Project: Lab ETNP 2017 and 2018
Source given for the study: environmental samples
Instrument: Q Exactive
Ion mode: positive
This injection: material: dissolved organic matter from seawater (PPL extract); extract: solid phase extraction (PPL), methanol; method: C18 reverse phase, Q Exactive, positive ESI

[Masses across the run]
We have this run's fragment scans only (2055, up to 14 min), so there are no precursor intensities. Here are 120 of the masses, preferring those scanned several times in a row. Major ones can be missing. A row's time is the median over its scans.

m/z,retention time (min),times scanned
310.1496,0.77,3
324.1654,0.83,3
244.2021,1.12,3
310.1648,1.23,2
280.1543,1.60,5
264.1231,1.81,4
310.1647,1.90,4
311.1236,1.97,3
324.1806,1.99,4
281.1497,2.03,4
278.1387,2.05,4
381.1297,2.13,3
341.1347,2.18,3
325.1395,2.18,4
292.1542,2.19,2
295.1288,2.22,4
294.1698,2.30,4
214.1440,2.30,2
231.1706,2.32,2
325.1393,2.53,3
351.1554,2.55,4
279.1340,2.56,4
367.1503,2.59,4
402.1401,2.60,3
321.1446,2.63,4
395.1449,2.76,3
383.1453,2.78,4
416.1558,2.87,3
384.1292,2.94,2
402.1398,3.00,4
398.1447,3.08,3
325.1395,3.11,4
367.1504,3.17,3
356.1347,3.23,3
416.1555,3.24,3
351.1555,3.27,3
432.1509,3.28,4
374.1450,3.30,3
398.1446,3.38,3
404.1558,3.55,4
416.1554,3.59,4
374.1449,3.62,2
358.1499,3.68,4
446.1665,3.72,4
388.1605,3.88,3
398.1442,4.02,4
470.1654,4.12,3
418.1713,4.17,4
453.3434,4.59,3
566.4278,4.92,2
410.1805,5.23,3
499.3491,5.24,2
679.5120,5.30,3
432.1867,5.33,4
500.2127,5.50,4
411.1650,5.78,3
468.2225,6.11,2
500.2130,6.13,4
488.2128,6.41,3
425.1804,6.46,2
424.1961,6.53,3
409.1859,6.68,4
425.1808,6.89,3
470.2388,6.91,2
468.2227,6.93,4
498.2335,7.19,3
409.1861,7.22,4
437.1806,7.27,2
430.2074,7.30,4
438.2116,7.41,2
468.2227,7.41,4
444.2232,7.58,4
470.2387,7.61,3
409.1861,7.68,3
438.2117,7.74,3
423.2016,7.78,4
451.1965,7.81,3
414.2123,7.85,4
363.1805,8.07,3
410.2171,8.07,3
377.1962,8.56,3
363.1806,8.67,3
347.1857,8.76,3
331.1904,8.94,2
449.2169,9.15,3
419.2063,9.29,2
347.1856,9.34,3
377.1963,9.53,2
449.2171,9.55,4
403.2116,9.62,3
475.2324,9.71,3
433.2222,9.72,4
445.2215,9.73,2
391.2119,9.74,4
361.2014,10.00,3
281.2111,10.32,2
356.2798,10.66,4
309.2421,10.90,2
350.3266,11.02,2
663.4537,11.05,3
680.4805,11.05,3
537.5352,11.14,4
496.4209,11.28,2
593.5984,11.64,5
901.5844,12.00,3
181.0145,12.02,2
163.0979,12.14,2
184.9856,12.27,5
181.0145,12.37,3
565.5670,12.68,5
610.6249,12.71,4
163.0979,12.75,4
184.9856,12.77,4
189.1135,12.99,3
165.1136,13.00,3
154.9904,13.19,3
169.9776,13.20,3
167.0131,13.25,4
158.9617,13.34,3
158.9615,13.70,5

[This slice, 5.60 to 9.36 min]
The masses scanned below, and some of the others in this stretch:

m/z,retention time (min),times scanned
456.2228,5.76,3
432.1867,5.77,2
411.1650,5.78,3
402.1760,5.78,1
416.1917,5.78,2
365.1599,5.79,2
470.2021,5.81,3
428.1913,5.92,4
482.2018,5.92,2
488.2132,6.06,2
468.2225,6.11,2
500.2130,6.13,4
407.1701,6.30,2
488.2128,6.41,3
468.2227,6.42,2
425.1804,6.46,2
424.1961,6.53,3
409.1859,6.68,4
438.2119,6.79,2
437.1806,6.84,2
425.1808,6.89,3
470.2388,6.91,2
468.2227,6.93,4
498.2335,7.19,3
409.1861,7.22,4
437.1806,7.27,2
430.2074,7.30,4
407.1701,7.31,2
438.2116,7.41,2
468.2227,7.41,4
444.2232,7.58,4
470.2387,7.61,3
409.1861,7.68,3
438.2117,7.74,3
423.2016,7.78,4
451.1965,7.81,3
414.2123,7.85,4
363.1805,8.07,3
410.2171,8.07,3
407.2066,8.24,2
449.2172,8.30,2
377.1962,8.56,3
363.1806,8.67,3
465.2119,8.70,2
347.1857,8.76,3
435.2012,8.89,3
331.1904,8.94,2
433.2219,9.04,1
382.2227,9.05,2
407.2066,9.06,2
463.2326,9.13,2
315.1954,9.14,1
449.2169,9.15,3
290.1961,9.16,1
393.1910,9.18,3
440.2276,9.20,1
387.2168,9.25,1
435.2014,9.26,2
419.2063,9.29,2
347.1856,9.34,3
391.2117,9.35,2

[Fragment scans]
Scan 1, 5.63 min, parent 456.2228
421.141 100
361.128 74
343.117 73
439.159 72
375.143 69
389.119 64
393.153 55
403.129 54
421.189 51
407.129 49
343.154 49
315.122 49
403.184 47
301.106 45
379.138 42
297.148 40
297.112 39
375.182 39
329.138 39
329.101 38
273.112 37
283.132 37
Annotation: Ion formula C22H34NO9+; adduct and structure open.

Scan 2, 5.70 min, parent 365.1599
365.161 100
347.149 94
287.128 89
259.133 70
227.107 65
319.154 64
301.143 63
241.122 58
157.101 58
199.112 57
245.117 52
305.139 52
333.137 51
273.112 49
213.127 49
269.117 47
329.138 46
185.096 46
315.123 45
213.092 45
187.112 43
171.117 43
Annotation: Ion formula C19H25O7+; adduct and structure open.
Fragment ions:
m/z 157.101 C12H13+
m/z 171.117 C13H15+
m/z 185.096 C13H13O+
m/z 187.112 C13H15O+
m/z 199.112 C14H15O+
m/z 213.092 C14H13O2+
m/z 213.127 C15H17O+
m/z 227.107 C15H15O2+
m/z 241.122 C16H17O2+
m/z 245.117 C15H17O3+
m/z 259.133 C16H19O3+
m/z 269.117 C17H17O3+
m/z 273.112 C16H17O4+ (C3H8O3 lost)
m/z 287.128 C17H19O4+ (C2H6O3 lost)
m/z 301.143 C18H21O4+ (CH2O2 + H2O lost)
m/z 305.139 C17H21O5+ (C2H4O2 lost)
m/z 315.123 C18H19O5+
m/z 319.154 C18H23O5+ (CH2O2 lost)
m/z 329.138 C19H21O5+ (2 H2O lost)
m/z 347.149 C19H23O6+ (H2O lost)
m/z 365.161 C19H25O7+ (precursor)

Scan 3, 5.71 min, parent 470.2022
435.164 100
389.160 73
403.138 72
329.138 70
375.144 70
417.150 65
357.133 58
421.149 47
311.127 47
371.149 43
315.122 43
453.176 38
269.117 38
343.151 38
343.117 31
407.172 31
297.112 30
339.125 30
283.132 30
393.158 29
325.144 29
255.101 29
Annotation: Ion C22H32NO10+, likely [M+NH4]+ of C22H28O10; structure open.
Fragment ions:
m/z 255.101 C16H15O3+
m/z 311.127 C19H19O4+
m/z 325.144 C20H21O4+
m/z 329.138 C19H21O5+
m/z 343.117 C19H19O6+
m/z 357.133 C20H21O6+
m/z 371.149 C21H23O6+
m/z 375.144 C20H23O7+
m/z 389.160 C21H25O7+
m/z 403.138 C21H23O8+
m/z 421.149 C21H25O9+
m/z 435.164 C22H27O9+ (H2O + NH3 lost)
m/z 453.176 C22H29O10+ (NH3 lost)

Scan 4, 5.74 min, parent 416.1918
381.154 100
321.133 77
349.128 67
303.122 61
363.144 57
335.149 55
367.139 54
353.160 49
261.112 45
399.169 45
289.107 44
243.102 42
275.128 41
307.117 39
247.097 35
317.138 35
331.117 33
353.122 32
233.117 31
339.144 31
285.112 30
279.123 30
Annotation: Ion C19H30NO9+, likely [M+NH4]+ of C19H26O9; structure open.
Fragment ions:
m/z 233.117 C14H17O3+
m/z 275.128 C16H19O4+
m/z 279.123 C15H19O5+
m/z 285.112 C17H17O4+
m/z 289.107 C16H17O5+
m/z 303.122 C17H19O5+
m/z 307.117 C16H19O6+
m/z 317.138 C18H21O5+
m/z 321.133 C17H21O6+
m/z 331.117 C18H19O6+
m/z 335.149 C18H23O6+
m/z 339.144 C17H23O7+ (C2H7NO2 lost)
m/z 349.128 C18H21O7+
m/z 353.122 C17H21O8+
m/z 353.160 C18H25O7+ (CH5NO2 lost)
m/z 363.144 C19H23O7+ (2 H2O + NH3 lost)
m/z 367.139 C18H23O8+
m/z 381.154 C19H25O8+ (H2O + NH3 lost)

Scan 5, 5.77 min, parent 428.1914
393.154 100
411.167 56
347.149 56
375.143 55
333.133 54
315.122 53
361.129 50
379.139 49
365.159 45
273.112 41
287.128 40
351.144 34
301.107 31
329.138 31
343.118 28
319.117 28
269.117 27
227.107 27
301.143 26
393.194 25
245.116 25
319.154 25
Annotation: Ion C20H30NO9+, likely [M+NH4]+ of C20H26O9; structure open.
Fragment ions:
m/z 227.107 C15H15O2+
m/z 245.116 C15H17O3+
m/z 269.117 C17H17O3+
m/z 287.128 C17H19O4+
m/z 301.107 C17H17O5+
m/z 301.143 C18H21O4+
m/z 315.122 C18H19O5+
m/z 319.117 C17H19O6+
m/z 319.154 C18H23O5+
m/z 329.138 C19H21O5+
m/z 333.133 C18H21O6+
m/z 343.118 C19H19O6+
m/z 347.149 C19H23O6+
m/z 351.144 C18H23O7+ (C2H7NO2 lost)
m/z 361.129 C19H21O7+
m/z 365.159 C19H25O7+ (CH5NO2 lost)
m/z 375.143 C20H23O7+ (2 H2O + NH3 lost)
m/z 379.139 C19H23O8+
m/z 393.154 C20H25O8+ (H2O + NH3 lost)
m/z 411.167 C20H27O9+ (NH3 lost)

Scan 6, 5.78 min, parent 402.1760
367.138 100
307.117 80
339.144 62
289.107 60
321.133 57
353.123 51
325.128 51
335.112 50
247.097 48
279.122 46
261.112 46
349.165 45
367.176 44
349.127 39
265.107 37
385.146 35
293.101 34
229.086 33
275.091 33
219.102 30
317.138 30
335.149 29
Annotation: Ion C18H28NO9+, likely [M+NH4]+ of C18H24O9; structure open.
Fragment ions:
m/z 219.102 C13H15O3+
m/z 261.112 C15H17O4+
m/z 265.107 C14H17O5+
m/z 275.091 C15H15O5+
m/z 279.122 C15H19O5+
m/z 289.107 C16H17O5+
m/z 293.101 C15H17O6+
m/z 307.117 C16H19O6+
m/z 321.133 C17H21O6+
m/z 325.128 C16H21O7+ (C2H7NO2 lost)
m/z 335.112 C17H19O7+
m/z 339.144 C17H23O7+ (CH5NO2 lost)
m/z 349.127 C18H21O7+ (2 H2O + NH3 lost)
m/z 353.123 C17H21O8+
m/z 367.138 C18H23O8+ (H2O + NH3 lost)

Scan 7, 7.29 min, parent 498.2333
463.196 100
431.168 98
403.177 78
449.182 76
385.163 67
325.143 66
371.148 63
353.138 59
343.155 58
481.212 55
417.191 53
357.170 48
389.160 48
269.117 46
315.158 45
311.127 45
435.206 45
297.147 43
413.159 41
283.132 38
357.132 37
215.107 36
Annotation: Ion C24H36NO10+, likely [M+NH4]+ of C24H32O10; structure open.
Fragment ions:
m/z 215.107 C14H15O2+
m/z 269.117 C17H17O3+
m/z 315.158 C19H23O4+
m/z 353.138 C21H21O5+
m/z 357.170 C21H25O5+
m/z 371.148 C21H23O6+
m/z 389.160 C21H25O7+
m/z 403.177 C22H27O7+
m/z 413.159 C23H25O7+
m/z 417.191 C23H29O7+
m/z 449.182 C23H29O9+
m/z 463.196 C24H31O9+ (H2O + NH3 lost)

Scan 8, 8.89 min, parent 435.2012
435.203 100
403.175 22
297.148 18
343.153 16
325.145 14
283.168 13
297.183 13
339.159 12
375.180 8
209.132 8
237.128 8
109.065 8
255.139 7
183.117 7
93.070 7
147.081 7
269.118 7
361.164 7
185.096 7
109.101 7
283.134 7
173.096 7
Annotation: Ion C23H31O8+, likely [M+H]+ of C23H30O8; structure open.
Fragment ions:
m/z 93.070 C7H9+
m/z 109.065 C7H9O+
m/z 109.101 C8H13+
m/z 147.081 C10H11O+
m/z 173.096 C12H13O+
m/z 183.117 C14H15+
m/z 185.096 C13H13O+
m/z 209.132 C16H17+
m/z 237.128 C17H17O+
m/z 255.139 C17H19O2+
m/z 269.118 C17H17O3+
m/z 283.134 C18H19O3+
m/z 283.168 C19H23O2+
m/z 297.148 C19H21O3+
m/z 339.159 C21H23O4+
m/z 343.153 C20H23O5+ (C3H8O3 lost)
m/z 361.164 C20H25O6+ (C3H6O2 lost)
m/z 375.180 C21H27O6+ (C2H4O2 lost)
m/z 403.175 C22H27O7+ (CH4O lost)
m/z 435.203 C23H31O8+ (precursor)

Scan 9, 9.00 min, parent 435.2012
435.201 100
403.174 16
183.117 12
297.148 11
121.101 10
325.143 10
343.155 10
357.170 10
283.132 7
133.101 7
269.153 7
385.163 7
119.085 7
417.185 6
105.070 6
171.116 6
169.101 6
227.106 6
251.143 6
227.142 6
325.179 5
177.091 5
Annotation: Ion formula probably C23H31O8+.
Fragment ions:
m/z 105.070 C8H9+
m/z 119.085 C9H11+
m/z 121.101 C9H13+
m/z 133.101 C10H13+
m/z 169.101 C13H13+
m/z 171.116 C13H15+
m/z 177.091 C11H13O2+
m/z 183.117 C14H15+
m/z 227.106 C15H15O2+
m/z 227.142 C16H19O+
m/z 251.143 C18H19O+
m/z 269.153 C18H21O2+
m/z 283.132 C18H19O3+
m/z 297.148 C19H21O3+
m/z 325.143 C20H21O4+
m/z 325.179 C21H25O3+
m/z 343.155 C20H23O5+ (C3H8O3 lost)
m/z 357.170 C21H25O5+ (C2H6O3 lost)
m/z 403.174 C22H27O7+ (CH4O lost)
m/z 435.201 C23H31O8+ (precursor)

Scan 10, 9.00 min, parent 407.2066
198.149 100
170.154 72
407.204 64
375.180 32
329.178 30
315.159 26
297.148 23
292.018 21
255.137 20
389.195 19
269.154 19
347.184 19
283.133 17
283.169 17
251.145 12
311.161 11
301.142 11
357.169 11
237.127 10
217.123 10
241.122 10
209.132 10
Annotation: Ion formula C22H31O7+; adduct and structure open. A better scan would help confirm this.

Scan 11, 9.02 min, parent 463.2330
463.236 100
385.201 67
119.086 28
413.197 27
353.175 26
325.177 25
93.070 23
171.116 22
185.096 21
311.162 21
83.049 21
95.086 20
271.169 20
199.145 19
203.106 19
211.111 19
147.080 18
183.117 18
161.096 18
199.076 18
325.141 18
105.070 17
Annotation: Ion formula probably C25H35O8+.
Fragment ions:
m/z 83.049 C5H7O+
m/z 93.070 C7H9+
m/z 95.086 C7H11+
m/z 105.070 C8H9+
m/z 119.086 C9H11+
m/z 147.080 C10H11O+
m/z 161.096 C11H13O+
m/z 171.116 C13H15+
m/z 183.117 C14H15+
m/z 185.096 C13H13O+
m/z 199.076 C13H11O2+
m/z 203.106 C13H15O2+
m/z 211.111 C15H15O+
m/z 271.169 C18H23O2+
m/z 353.175 C22H25O4+
m/z 385.201 C23H29O5+ (C2H6O3 lost)
m/z 413.197 C24H29O6+
m/z 463.236 C25H35O8+ (precursor)

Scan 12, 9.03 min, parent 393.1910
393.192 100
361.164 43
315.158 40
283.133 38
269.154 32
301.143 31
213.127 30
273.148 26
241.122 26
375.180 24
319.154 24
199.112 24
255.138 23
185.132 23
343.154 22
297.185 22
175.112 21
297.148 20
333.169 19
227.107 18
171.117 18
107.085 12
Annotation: Ion C21H29O7+, likely [M+H]+ of C21H28O7; structure open.
Fragment ions:
m/z 107.085 C8H11+
m/z 171.117 C13H15+
m/z 175.112 C12H15O+
m/z 185.132 C14H17+
m/z 199.112 C14H15O+
m/z 213.127 C15H17O+
m/z 227.107 C15H15O2+
m/z 241.122 C16H17O2+
m/z 255.138 C17H19O2+
m/z 269.154 C18H21O2+
m/z 273.148 C17H21O3+
m/z 283.133 C18H19O3+
m/z 297.148 C19H21O3+
m/z 297.185 C20H25O2+ (CH4O5 lost)
m/z 301.143 C18H21O4+ (C3H8O3 lost)
m/z 315.158 C19H23O4+ (C2H6O3 lost)
m/z 319.154 C18H23O5+ (C3H6O2 lost)
m/z 333.169 C19H25O5+ (C2H4O2 lost)
m/z 343.154 C20H23O5+
m/z 361.164 C20H25O6+ (CH4O lost)
m/z 375.180 C21H27O6+ (H2O lost)
m/z 393.192 C21H29O7+ (precursor)

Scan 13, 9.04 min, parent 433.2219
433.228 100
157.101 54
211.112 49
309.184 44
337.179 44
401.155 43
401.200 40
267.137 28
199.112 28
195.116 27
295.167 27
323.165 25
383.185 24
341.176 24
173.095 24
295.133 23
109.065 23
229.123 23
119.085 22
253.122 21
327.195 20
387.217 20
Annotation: Ion C24H33O7+, likely [M+H]+ of C24H32O7; structure open.
Structure candidates for C24H32O7 [M+H]+, most likely first:
Chrolactomycin, C=C1C(=O)C2(OC)C(=O)OC34CC(C)C(C(=O)O)=CC3CCCC(C)CC(C)C1OC24, p=0.11
other, p=0.89
Fragment ions:
m/z 109.065 C7H9O+
m/z 119.085 C9H11+
m/z 157.101 C12H13+
m/z 173.095 C12H13O+
m/z 195.116 C15H15+
m/z 199.112 C14H15O+
m/z 211.112 C15H15O+
m/z 229.123 C15H17O2+
m/z 253.122 C17H17O2+
m/z 267.137 C18H19O2+
m/z 309.184 C21H25O2+
m/z 323.165 C21H23O3+
m/z 327.195 C21H27O3+
m/z 337.179 C22H25O3+
m/z 341.176 C21H25O4+ (C3H8O3 lost)
m/z 383.185 C23H27O5+
m/z 387.217 C23H31O5+ (CH2O2 lost)

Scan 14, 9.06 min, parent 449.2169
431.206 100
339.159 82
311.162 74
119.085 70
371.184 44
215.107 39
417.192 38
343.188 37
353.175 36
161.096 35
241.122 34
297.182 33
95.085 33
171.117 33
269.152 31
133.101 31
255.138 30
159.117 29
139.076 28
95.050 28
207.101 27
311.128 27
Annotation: Losses from the precursor: H2O to 431.206, CH4O to 417.192, C6H12O6 to 269.152. Fragments with one fitting formula: 171.117 C13H15+, 159.117 C12H15+, 139.076 C8H11O2+, 133.101 C10H13+, 119.085 C9H11+, 95.085 C7H11+, 95.050 C6H7O+. Formula candidates: C25H29N4O4+ 0.08. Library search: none.

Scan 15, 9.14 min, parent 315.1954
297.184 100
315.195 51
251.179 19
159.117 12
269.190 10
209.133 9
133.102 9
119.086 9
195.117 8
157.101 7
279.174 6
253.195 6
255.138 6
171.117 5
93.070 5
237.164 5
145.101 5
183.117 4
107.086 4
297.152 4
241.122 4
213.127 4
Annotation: Ion formula C20H27O3+; adduct and structure open.
Fragment ions:
m/z 93.070 C7H9+
m/z 107.086 C8H11+
m/z 119.086 C9H11+
m/z 133.102 C10H13+
m/z 145.101 C11H13+
m/z 157.101 C12H13+
m/z 159.117 C12H15+
m/z 171.117 C13H15+
m/z 183.117 C14H15+
m/z 195.117 C15H15+
m/z 209.133 C16H17+
m/z 237.164 C18H21+ (C2H6O3 lost)
m/z 241.122 C16H17O2+ (C4H10O lost)
m/z 251.179 C19H23+ (CH2O2 + H2O lost)
m/z 253.195 C19H25+ (CH2O3 lost)
m/z 255.138 C17H19O2+ (C3H8O lost)
m/z 269.190 C19H25O+ (CH2O2 lost)
m/z 279.174 C20H23O+ (2 H2O lost)
m/z 297.184 C20H25O2+ (H2O lost)
m/z 315.195 C20H27O3+ (precursor)

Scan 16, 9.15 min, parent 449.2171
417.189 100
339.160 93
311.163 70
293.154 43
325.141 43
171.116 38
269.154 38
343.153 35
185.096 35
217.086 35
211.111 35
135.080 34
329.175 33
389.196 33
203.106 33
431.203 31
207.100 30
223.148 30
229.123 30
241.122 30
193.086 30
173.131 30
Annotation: Losses from the precursor: C2H4O2 to 389.196, C6H12O6 to 269.154. Fragments with one fitting formula: 171.116 C13H15+, 135.080 C9H11O+. Formula: undetermined. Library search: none.

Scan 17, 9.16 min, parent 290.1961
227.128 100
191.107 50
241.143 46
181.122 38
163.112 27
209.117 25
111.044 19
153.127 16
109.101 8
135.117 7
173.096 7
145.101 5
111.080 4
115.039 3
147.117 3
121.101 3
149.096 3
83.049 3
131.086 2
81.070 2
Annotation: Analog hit: 4-Oxododecanedioic acid | O=C(O)CCCCCCCC(=O)CCC(=O)O | [M+NH4]+ | delta +28.0313 | +C2H4. Formula C14H24O5, [M+NH4]+. Treat the relationship as a lead only.
Fragment ions:
m/z 83.049 C5H7O+
m/z 109.101 C8H13+
m/z 111.044 C6H7O2+
m/z 111.080 C7H11O+
m/z 121.101 C9H13+
m/z 135.117 C10H15+
m/z 145.101 C11H13+
m/z 147.117 C11H15+
m/z 149.096 C10H13O+
m/z 153.127 C10H17O+
m/z 163.112 C11H15O+
m/z 173.096 C12H13O+
m/z 181.122 C11H17O2+
m/z 191.107 C12H15O2+
m/z 209.117 C12H17O3+
m/z 227.128 C12H19O4+

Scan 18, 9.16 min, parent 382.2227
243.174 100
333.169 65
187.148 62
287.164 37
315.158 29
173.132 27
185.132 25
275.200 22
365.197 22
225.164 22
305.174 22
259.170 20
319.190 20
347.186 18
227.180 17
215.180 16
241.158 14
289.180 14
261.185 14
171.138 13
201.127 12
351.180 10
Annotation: Ion C20H32NO6+, likely [M+NH4]+ of C20H28O6; structure open.
Fragment ions:
m/z 171.138 C10H19O2+
m/z 173.132 C13H17+
m/z 185.132 C14H17+
m/z 187.148 C14H19+
m/z 201.127 C14H17O+
m/z 215.180 C16H23+
m/z 225.164 C17H21+
m/z 227.180 C17H23+
m/z 241.158 C17H21O+
m/z 243.174 C17H23O+
m/z 259.170 C17H23O2+
m/z 261.185 C17H25O2+
m/z 275.200 C18H27O2+
m/z 287.164 C18H23O3+
m/z 289.180 C18H25O3+ (C2H7NO3 lost)
m/z 305.174 C18H25O4+ (C2H7NO2 lost)
m/z 315.158 C19H23O4+
m/z 319.190 C19H27O4+ (CH5NO2 lost)
m/z 333.169 C19H25O5+
m/z 347.186 C20H27O5+ (H2O + NH3 lost)
m/z 351.180 C19H27O6+ (CH5N lost)
m/z 365.197 C20H29O6+ (NH3 lost)

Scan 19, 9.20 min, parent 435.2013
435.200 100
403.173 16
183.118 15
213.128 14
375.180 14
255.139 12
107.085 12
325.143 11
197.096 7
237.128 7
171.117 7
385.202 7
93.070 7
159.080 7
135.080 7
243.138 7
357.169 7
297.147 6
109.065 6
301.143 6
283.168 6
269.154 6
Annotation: Ion C23H31O8+, likely [M+H]+ of C23H30O8; structure open.
Fragment ions:
m/z 93.070 C7H9+
m/z 107.085 C8H11+
m/z 109.065 C7H9O+
m/z 135.080 C9H11O+
m/z 159.080 C11H11O+
m/z 171.117 C13H15+
m/z 183.118 C14H15+
m/z 197.096 C14H13O+
m/z 213.128 C15H17O+
m/z 237.128 C17H17O+
m/z 243.138 C16H19O2+
m/z 255.139 C17H19O2+
m/z 269.154 C18H21O2+
m/z 283.168 C19H23O2+
m/z 297.147 C19H21O3+
m/z 301.143 C18H21O4+
m/z 325.143 C20H21O4+
m/z 357.169 C21H25O5+ (C2H6O3 lost)
m/z 375.180 C21H27O6+ (C2H4O2 lost)
m/z 435.200 C23H31O8+ (precursor)

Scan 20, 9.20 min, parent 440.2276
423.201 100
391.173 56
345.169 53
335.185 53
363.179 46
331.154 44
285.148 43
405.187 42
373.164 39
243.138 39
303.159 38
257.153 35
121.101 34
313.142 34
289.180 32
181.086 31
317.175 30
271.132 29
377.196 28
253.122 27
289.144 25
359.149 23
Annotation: Ion C22H34NO8+, likely [M+NH4]+ of C22H30O8; structure open.
Fragment ions:
m/z 121.101 C9H13+
m/z 181.086 C10H13O3+
m/z 243.138 C16H19O2+
m/z 257.153 C17H21O2+
m/z 289.144 C17H21O4+
m/z 289.180 C18H25O3+
m/z 303.159 C18H23O4+
m/z 317.175 C19H25O4+
m/z 331.154 C19H23O5+
m/z 335.185 C19H27O5+
m/z 345.169 C20H25O5+
m/z 359.149 C20H23O6+
m/z 363.179 C20H27O6+ (C2H7NO2 lost)
m/z 373.164 C21H25O6+
m/z 377.196 C21H29O6+ (CH5NO2 lost)
m/z 423.201 C22H31O8+ (NH3 lost)

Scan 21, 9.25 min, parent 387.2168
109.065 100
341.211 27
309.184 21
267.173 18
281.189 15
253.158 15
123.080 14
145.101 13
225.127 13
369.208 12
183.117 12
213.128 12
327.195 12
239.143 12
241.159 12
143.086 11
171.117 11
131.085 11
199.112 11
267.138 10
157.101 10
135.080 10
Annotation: Ion formula C23H31O5+; adduct and structure open.
Fragment ions:
m/z 109.065 C7H9O+
m/z 123.080 C8H11O+
m/z 131.085 C10H11+
m/z 135.080 C9H11O+
m/z 143.086 C11H11+
m/z 145.101 C11H13+
m/z 157.101 C12H13+
m/z 171.117 C13H15+
m/z 183.117 C14H15+
m/z 199.112 C14H15O+
m/z 213.128 C15H17O+
m/z 225.127 C16H17O+
m/z 239.143 C17H19O+
m/z 241.159 C17H21O+
m/z 253.158 C18H21O+
m/z 267.138 C18H19O2+
m/z 267.173 C19H23O+
m/z 281.189 C20H25O+
m/z 309.184 C21H25O2+ (C2H6O3 lost)
m/z 327.195 C21H27O3+ (C2H4O2 lost)
m/z 341.211 C22H29O3+ (CH2O2 lost)

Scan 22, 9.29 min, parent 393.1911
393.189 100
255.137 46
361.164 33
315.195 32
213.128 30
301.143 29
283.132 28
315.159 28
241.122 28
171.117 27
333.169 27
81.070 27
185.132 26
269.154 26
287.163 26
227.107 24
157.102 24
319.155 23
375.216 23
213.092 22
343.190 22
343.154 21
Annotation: Ion formula C21H29O7+; adduct and structure open. A better scan would help confirm this.
Fragment ions:
m/z 81.070 C6H9+
m/z 157.102 C12H13+
m/z 171.117 C13H15+
m/z 185.132 C14H17+
m/z 213.092 C14H13O2+
m/z 213.128 C15H17O+
m/z 227.107 C15H15O2+
m/z 241.122 C16H17O2+
m/z 255.137 C17H19O2+
m/z 269.154 C18H21O2+
m/z 283.132 C18H19O3+
m/z 287.163 C18H23O3+
m/z 301.143 C18H21O4+ (C3H8O3 lost)
m/z 315.159 C19H23O4+ (C2H6O3 lost)
m/z 315.195 C20H27O3+ (CH2O4 lost)
m/z 319.155 C18H23O5+ (C3H6O2 lost)
m/z 333.169 C19H25O5+ (C2H4O2 lost)
m/z 343.154 C20H23O5+
m/z 361.164 C20H25O6+ (CH4O lost)
m/z 393.189 C21H29O7+ (precursor)

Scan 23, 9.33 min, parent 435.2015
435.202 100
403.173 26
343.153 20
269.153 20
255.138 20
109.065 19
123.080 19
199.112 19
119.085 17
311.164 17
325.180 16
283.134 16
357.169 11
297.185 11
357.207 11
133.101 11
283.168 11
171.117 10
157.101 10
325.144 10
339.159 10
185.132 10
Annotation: Ion C23H31O8+, likely [M+H]+ of C23H30O8; structure open.
Structure candidates for C23H30O8 [M+H]+, most likely first:
COC1OCC23C(CCC(C)(C)C12)OC(=O)C1=C(O)C(C)=C(C=O)CC(OC(C)=O)C13, p=0.04
COC1=CC(C)C2CC3OC(=O)CC4C(C)(OC(C)=O)C(=O)C(O)C(C2(C)C1=O)C34C, p=0.04
COC1=C(C)C2CC(=O)OC3C(OC(C)=O)C4C(C)CC(O)C(=O)C4(C)C(C1=O)C23C, p=0.03
CC=CC(=O)C1CC2(C)C(CCC3(C)C(C(=O)OC)CC(OC(C)=O)C(=O)C32)C(=O)O1, p=0.03
other, p=0.86
Fragment ions:
m/z 109.065 C7H9O+
m/z 119.085 C9H11+
m/z 123.080 C8H11O+
m/z 133.101 C10H13+
m/z 157.101 C12H13+
m/z 171.117 C13H15+
m/z 185.132 C14H17+
m/z 199.112 C14H15O+
m/z 255.138 C17H19O2+
m/z 269.153 C18H21O2+
m/z 283.134 C18H19O3+
m/z 283.168 C19H23O2+
m/z 297.185 C20H25O2+
m/z 311.164 C20H23O3+
m/z 325.144 C20H21O4+
m/z 325.180 C21H25O3+
m/z 339.159 C21H23O4+
m/z 343.153 C20H23O5+ (C3H8O3 lost)
m/z 357.169 C21H25O5+ (C2H6O3 lost)
m/z 357.207 C22H29O4+ (CH2O4 lost)
m/z 435.202 C23H31O8+ (precursor)

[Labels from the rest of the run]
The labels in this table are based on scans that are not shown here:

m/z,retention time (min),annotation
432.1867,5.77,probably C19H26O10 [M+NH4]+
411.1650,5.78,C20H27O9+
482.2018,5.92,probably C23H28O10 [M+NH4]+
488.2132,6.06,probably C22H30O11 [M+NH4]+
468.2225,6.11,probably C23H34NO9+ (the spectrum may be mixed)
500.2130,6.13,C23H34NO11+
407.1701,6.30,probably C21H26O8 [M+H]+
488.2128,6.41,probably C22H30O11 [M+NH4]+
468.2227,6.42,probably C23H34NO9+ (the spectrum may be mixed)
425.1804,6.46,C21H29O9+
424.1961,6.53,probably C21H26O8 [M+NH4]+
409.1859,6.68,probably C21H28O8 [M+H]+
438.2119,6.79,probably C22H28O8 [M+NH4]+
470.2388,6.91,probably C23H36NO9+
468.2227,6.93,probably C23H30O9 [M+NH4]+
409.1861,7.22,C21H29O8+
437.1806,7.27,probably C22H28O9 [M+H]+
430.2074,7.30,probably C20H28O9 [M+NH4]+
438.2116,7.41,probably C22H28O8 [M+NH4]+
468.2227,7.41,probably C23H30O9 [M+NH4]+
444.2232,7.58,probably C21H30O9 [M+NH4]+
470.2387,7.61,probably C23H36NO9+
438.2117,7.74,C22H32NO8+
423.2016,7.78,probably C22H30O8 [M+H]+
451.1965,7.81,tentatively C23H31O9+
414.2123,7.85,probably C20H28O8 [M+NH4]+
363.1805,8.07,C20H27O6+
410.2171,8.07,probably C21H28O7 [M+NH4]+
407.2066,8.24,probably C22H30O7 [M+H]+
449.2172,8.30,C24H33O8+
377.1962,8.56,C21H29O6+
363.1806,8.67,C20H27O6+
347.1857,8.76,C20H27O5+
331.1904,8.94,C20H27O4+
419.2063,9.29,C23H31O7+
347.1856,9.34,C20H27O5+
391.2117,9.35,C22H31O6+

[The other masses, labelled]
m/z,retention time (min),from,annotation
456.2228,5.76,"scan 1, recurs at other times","probably C22H34NO9+ (perhaps background, or a peak's tail)"
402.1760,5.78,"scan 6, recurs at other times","probably C18H24O9 [M+NH4]+ (perhaps background, or a peak's tail)"
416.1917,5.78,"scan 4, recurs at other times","probably C19H26O9 [M+NH4]+ (perhaps background, or a peak's tail)"
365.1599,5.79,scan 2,C19H25O7+
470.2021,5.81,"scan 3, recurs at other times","probably C22H28O10 [M+NH4]+ (perhaps background, or a peak's tail)"
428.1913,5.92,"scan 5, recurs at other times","probably C20H26O9 [M+NH4]+ (perhaps background, or a peak's tail)"
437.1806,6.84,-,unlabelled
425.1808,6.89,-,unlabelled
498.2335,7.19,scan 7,probably C24H32O10 [M+NH4]+
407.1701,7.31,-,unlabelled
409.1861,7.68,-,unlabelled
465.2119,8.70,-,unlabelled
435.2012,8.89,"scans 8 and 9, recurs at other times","probably C23H30O8 [M+H]+ (perhaps background, or a peak's tail)"
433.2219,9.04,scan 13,probably C24H32O7 [M+H]+
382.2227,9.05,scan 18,probably C20H28O6 [M+NH4]+
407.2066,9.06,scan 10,probably C22H31O7+
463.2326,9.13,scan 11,tentatively C25H35O8+
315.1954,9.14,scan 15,C20H27O3+
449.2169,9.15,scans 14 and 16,unlabelled
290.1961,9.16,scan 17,probably C14H24O5 [M+NH4]+
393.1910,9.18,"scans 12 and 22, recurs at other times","probably C21H28O7 [M+H]+ (perhaps background, or a peak's tail)"
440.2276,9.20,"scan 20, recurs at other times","probably C22H30O8 [M+NH4]+ (perhaps background, or a peak's tail)"
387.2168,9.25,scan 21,C23H31O5+
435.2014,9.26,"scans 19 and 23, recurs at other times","probably C23H30O8 [M+H]+ (perhaps background, or a peak's tail)"